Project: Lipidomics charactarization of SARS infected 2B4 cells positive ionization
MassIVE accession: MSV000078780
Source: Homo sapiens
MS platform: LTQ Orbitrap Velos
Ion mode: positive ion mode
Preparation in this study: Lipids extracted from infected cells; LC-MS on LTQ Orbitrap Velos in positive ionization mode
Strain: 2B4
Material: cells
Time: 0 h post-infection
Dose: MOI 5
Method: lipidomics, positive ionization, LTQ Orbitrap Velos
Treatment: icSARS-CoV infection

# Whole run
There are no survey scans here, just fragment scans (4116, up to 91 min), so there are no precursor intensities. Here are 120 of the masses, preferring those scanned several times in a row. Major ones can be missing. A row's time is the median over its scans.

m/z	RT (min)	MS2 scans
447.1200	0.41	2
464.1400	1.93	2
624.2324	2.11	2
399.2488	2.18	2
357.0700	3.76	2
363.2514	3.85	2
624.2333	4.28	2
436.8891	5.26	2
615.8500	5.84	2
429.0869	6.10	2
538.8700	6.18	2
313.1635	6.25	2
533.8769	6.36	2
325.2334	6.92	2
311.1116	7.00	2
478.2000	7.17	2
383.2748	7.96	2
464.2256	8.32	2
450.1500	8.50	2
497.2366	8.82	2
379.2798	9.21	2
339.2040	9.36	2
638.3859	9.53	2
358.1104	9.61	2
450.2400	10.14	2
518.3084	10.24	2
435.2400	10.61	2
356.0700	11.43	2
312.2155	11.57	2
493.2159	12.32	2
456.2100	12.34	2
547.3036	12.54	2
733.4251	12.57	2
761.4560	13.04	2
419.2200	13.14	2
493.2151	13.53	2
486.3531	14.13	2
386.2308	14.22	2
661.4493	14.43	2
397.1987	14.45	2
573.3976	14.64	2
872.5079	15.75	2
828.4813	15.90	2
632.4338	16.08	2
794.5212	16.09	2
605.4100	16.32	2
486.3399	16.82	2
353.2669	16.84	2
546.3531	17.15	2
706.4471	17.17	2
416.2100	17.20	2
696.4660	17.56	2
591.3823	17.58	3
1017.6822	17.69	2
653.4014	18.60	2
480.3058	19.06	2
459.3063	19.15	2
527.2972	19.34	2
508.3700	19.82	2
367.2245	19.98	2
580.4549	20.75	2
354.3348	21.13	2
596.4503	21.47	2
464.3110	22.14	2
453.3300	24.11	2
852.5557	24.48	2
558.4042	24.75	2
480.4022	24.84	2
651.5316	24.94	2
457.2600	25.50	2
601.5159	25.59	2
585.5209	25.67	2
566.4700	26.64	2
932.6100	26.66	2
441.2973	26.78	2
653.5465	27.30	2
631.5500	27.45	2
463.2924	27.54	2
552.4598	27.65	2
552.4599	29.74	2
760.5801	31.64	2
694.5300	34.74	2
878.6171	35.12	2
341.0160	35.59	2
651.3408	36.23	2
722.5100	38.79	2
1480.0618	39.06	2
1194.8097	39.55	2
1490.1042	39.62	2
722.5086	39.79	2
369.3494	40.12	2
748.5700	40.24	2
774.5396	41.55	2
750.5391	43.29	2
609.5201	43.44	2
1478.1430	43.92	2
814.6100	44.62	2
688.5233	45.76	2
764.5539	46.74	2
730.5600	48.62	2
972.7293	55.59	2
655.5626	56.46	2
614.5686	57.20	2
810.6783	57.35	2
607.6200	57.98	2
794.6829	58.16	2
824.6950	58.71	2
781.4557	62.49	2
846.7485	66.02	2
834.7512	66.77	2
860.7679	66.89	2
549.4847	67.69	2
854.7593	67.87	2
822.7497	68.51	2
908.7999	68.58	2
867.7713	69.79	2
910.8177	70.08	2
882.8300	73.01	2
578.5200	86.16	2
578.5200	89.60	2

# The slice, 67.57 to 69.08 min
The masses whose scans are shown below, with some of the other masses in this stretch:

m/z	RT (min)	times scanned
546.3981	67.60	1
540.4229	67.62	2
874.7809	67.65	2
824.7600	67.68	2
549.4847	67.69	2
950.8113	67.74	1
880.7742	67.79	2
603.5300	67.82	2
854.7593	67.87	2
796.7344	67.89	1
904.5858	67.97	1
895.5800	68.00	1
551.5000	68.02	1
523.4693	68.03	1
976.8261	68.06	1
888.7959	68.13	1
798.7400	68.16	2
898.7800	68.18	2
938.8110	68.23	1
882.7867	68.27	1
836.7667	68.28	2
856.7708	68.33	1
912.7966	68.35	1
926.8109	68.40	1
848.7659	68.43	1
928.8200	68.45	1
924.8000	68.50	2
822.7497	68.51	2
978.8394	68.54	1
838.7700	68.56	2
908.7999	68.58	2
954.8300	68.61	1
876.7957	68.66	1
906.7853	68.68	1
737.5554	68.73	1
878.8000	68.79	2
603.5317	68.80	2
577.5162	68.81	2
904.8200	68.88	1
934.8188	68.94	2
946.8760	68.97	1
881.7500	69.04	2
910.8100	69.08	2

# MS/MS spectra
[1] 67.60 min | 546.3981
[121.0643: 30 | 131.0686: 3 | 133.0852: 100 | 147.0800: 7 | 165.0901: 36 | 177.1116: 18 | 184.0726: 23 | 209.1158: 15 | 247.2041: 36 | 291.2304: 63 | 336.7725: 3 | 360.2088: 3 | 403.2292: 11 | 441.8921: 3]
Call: Tentatively CCCCCCCCCc1ccc(OCCOCCOCCOCCOCCOCCOCCO)cc1 or a related isomer (C29H52O8, [M+NH4]+). Estimated probability 0.51.
Assigned peaks: 121.0643 = C8H9O+; 147.0800 = C10H11O+; 165.0901 = C10H13O2+; 209.1158 = C12H17O3+; 247.2041 = C17H27O+; 291.2304 = C19H31O2+; 403.2292 = C20H35O8+
Chance of each structure for C29H52O8 [M+NH4]+: CCCCCCCCCc1ccc(OCCOCCOCCOCCOCCOCCOCCO)cc1 0.11; CCCCCCC(C)(C)c1ccc(OCCOCCOCCOCCOCCOCCOCCO)cc1 0.11; something else 0.78

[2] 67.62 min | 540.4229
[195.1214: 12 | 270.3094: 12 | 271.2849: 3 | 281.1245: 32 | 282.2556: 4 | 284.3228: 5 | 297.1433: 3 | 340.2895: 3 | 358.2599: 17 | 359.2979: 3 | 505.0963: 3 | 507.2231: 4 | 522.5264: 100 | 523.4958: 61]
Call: Ion formula probably C31H58NO6+. Some main peaks are unassigned, so the spectrum may be mixed.

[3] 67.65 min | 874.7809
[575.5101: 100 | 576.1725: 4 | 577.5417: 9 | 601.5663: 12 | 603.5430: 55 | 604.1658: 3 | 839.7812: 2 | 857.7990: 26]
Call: The ion is C55H104NO6+. Estimated probability 1.00. Likely class: Glycerolipids.

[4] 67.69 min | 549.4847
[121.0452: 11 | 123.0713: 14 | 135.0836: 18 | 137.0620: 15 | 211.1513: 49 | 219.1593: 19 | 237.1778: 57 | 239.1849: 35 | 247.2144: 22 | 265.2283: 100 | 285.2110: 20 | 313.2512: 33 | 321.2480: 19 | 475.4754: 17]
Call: The ion is C35H65O4+. A better scan would help confirm this. Some main peaks are unassigned, so the spectrum may be mixed.

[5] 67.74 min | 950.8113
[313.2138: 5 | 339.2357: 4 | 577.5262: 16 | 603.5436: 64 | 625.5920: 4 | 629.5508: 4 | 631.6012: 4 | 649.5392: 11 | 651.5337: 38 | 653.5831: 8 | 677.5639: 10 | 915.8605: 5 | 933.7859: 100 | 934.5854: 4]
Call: The ion is C61H108NO6+. Estimated probability 1.00. Likely class: Glycerolipids.
Assigned peaks: 313.2138 = C21H29O2+; 631.6012 = C42H79O3+; 649.5392 = C40H73O6+; 651.5337 = C43H71O4+; 653.5831 = C44H77O3+; 933.7859 = C61H105O6+ (loss of NH3)

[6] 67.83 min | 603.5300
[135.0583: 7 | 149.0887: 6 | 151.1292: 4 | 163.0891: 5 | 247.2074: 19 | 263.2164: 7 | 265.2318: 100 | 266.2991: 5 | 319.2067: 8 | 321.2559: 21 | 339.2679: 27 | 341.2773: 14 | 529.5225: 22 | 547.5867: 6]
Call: The ion is C39H71O4+. A better scan would help confirm this.

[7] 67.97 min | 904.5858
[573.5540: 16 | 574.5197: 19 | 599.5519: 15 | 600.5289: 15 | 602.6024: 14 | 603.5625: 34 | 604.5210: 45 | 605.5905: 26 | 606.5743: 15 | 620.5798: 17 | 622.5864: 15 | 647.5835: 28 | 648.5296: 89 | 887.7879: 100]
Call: Ion formula probably C47H87NO13P+. Estimated probability 0.74.
Assigned peaks: 574.5197 = C37H68NO3+; 648.5296 = C36H75NO6P+

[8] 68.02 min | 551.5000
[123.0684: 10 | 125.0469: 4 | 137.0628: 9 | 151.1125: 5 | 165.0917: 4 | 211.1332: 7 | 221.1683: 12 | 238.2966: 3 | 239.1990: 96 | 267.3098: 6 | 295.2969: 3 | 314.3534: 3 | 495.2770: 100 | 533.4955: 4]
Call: The ion is C35H67O4+. A better scan would help confirm this.

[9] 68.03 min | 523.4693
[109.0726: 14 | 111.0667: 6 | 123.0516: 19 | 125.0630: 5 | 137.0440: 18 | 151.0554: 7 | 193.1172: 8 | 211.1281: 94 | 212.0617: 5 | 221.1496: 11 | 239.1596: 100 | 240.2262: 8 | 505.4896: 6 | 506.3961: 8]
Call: The ion is C33H63O4+. A better scan would help confirm this.

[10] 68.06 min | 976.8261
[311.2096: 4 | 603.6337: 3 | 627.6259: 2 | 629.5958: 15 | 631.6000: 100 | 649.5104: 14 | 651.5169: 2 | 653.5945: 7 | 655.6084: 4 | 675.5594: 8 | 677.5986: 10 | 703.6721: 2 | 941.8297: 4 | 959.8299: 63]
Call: The ion is C63H110NO6+. Estimated probability 0.96. Likely class: Glycerolipids.
Assigned peaks: 631.6000 = C42H79O3+; 959.8299 = C63H109NO5+•

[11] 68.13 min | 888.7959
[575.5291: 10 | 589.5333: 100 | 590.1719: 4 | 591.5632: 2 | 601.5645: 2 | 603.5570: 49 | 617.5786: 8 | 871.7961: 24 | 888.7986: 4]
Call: Ion formula probably C56H106NO6+.

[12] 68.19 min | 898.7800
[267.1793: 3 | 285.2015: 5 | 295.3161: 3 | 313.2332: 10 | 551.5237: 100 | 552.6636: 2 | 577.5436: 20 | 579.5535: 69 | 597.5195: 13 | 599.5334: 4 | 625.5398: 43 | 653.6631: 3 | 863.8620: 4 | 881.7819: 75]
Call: Ion formula probably C57H104NO6+. Estimated probability 0.89. Likely class: Glycerolipids. A better scan would help confirm this.
Assigned peaks: 597.5195 = C40H69O3+; 881.7819 = C57H103NO5+•

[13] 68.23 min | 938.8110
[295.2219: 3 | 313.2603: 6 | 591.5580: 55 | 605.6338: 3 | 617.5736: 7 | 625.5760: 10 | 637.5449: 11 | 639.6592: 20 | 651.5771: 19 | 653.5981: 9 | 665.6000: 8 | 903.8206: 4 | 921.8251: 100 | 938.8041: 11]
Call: Ion formula probably C60H108NO6+.

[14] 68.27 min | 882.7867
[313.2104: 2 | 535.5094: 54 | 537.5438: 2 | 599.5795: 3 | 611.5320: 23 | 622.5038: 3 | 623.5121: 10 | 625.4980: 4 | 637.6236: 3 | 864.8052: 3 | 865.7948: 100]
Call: Ion formula probably C57H104NO5+. A better scan would help confirm this.

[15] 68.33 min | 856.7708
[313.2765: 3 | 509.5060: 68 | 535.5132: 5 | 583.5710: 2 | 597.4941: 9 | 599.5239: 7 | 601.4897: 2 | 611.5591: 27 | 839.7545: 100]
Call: Ion formula probably C55H102NO5+. This ion alone may not settle the call.

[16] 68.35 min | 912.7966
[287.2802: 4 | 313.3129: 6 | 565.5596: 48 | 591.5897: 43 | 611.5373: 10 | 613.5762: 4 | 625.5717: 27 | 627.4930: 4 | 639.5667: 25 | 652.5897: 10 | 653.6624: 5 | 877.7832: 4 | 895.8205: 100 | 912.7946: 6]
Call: Ion formula probably C58H106NO6+.

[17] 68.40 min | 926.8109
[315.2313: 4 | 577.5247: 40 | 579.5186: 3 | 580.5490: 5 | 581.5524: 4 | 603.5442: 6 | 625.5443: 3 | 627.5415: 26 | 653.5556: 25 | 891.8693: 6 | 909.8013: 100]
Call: Ion formula probably C59H108NO6+. A better scan would help confirm this. Some main peaks are unassigned, so the spectrum may be mixed.

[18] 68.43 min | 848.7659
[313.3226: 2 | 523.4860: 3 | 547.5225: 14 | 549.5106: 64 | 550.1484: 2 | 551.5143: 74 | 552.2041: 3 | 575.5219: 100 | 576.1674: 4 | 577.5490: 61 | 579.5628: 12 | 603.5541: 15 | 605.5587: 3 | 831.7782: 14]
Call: The ion is C53H102NO6+. Estimated probability 0.95. Likely class: Glycerolipids. A better scan would help confirm this.
Assigned peaks: 575.5219 = C34H71O6+; 603.5541 = C36H75O6+

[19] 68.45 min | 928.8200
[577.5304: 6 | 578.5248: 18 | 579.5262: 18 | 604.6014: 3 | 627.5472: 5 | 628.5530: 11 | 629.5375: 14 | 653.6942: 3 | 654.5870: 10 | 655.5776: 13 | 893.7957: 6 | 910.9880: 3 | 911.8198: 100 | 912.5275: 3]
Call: Ion formula probably C59H108NO6+. The selected precursor is its M+2 isotope peak.

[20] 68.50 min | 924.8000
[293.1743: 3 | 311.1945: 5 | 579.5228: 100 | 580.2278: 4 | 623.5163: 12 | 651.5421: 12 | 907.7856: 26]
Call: The ion is C59H106NO6+. A better scan would help confirm this.

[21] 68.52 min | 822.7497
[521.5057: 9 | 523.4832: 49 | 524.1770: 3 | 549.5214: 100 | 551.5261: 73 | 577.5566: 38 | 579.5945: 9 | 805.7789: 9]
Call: Ion formula probably C51H100NO6+. Estimated probability 0.60.
Assigned peaks: 549.5214 = C36H69O3+

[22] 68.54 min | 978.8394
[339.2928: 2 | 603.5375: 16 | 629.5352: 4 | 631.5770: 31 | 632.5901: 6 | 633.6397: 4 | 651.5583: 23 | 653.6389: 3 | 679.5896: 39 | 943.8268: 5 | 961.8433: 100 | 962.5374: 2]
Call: Ion formula probably C63H112NO6+. A better scan would help confirm this. Estimated probability 0.72.
Assigned peaks: 603.5375 = C42H69NO+•; 631.5770 = C45H75O+; 651.5583 = C43H73NO3+•; 679.5896 = C45H77NO3+•; 961.8433 = C63H111NO5+•

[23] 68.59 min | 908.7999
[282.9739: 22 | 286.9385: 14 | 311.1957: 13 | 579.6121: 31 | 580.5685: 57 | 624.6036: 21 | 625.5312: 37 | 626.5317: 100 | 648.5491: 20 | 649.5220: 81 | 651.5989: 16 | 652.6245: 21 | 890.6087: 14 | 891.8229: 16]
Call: Ion formula probably C59H106NO5+. A better scan would help confirm this.

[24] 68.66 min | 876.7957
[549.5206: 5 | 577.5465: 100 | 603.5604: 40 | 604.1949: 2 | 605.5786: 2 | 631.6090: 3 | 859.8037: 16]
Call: Ion formula probably C55H106NO6+. A better scan would help confirm this.

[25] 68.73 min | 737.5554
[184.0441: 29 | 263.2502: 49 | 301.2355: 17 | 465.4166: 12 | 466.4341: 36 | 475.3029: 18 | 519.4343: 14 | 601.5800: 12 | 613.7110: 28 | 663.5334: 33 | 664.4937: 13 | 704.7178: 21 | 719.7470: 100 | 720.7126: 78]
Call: Ion formula probably C42H78N2O6P+. A better scan would help confirm this.

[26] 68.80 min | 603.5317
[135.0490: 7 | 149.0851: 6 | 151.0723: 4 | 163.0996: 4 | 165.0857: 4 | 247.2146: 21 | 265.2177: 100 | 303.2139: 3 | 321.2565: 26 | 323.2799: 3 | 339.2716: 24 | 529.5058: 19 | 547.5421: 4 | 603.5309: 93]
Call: Ion formula probably C39H71O4+. A better scan would help confirm this.

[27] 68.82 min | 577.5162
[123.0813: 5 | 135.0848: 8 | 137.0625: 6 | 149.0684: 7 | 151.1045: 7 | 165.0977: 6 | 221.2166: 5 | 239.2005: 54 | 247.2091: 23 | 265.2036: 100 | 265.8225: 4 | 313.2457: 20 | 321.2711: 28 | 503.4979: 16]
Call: The ion is C37H69O4+. A better scan would help confirm this.

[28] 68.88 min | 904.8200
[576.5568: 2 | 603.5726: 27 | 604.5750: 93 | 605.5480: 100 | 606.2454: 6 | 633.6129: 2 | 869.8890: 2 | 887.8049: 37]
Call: Ion formula probably C57H108NO6+.

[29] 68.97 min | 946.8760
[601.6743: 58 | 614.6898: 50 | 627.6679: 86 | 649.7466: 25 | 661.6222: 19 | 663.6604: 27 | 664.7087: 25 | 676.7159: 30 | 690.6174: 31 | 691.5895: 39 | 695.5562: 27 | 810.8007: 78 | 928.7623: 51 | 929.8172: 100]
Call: The ion is C60H116NO6+.

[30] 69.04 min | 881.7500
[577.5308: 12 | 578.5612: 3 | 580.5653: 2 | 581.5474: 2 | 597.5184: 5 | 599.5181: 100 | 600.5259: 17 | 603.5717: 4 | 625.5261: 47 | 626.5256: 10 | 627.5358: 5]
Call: The ion is C55H102NaO6+. A better scan would help confirm this.

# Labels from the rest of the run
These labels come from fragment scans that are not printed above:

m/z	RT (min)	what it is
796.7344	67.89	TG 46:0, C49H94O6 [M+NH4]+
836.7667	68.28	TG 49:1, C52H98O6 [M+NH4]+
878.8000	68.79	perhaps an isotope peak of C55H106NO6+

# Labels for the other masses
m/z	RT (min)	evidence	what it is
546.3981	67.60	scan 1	tentatively CCCCCCCCCc1ccc(OCCOCCOCCOCCOCCOCCOCCO)cc1 or an isomer, C29H52O8 [M+NH4]+, usually a lab contaminant
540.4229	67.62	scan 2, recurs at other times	tentatively C31H58NO6+ (the spectrum may be mixed) (perhaps background, or a peak's tail)
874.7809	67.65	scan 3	C55H104NO6+
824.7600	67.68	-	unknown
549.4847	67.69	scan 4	probably C35H65O4+ (the spectrum may be mixed)
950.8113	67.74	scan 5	C61H108NO6+
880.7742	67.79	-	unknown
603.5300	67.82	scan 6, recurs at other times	probably C39H71O4+ (perhaps background, or a peak's tail)
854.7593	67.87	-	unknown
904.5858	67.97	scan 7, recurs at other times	tentatively C47H87NO13P+ (perhaps background, or a peak's tail)
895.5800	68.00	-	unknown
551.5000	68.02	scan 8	probably C35H67O4+
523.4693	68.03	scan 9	probably C33H63O4+
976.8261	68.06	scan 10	C63H110NO6+
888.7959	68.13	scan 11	tentatively C56H106NO6+
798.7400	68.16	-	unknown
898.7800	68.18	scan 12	tentatively C57H104NO6+
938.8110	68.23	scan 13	tentatively C60H108NO6+
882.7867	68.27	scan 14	tentatively C57H104NO5+
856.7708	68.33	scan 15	tentatively C55H102NO5+
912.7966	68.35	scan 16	tentatively C58H106NO6+
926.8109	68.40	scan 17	tentatively C59H108NO6+ (the spectrum may be mixed)
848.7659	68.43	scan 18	probably C53H102NO6+
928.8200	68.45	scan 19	perhaps an isotope peak of C59H108NO6+
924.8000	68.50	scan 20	probably C59H106NO6+
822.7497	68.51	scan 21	tentatively C51H100NO6+
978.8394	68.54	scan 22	tentatively C63H112NO6+
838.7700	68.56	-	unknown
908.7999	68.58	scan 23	tentatively C59H106NO5+
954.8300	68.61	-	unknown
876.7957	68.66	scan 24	tentatively C55H106NO6+
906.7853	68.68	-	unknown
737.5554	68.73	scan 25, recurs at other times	tentatively C42H78N2O6P+ (perhaps background, or a peak's tail)
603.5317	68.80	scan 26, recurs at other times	tentatively C39H71O4+ (perhaps background, or a peak's tail)
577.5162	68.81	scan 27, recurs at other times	probably C37H69O4+ (perhaps background, or a peak's tail)
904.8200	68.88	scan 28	perhaps an isotope peak of C57H108NO6+
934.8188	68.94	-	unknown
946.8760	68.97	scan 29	probably C60H116NO6+
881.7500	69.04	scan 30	probably C55H102NaO6+
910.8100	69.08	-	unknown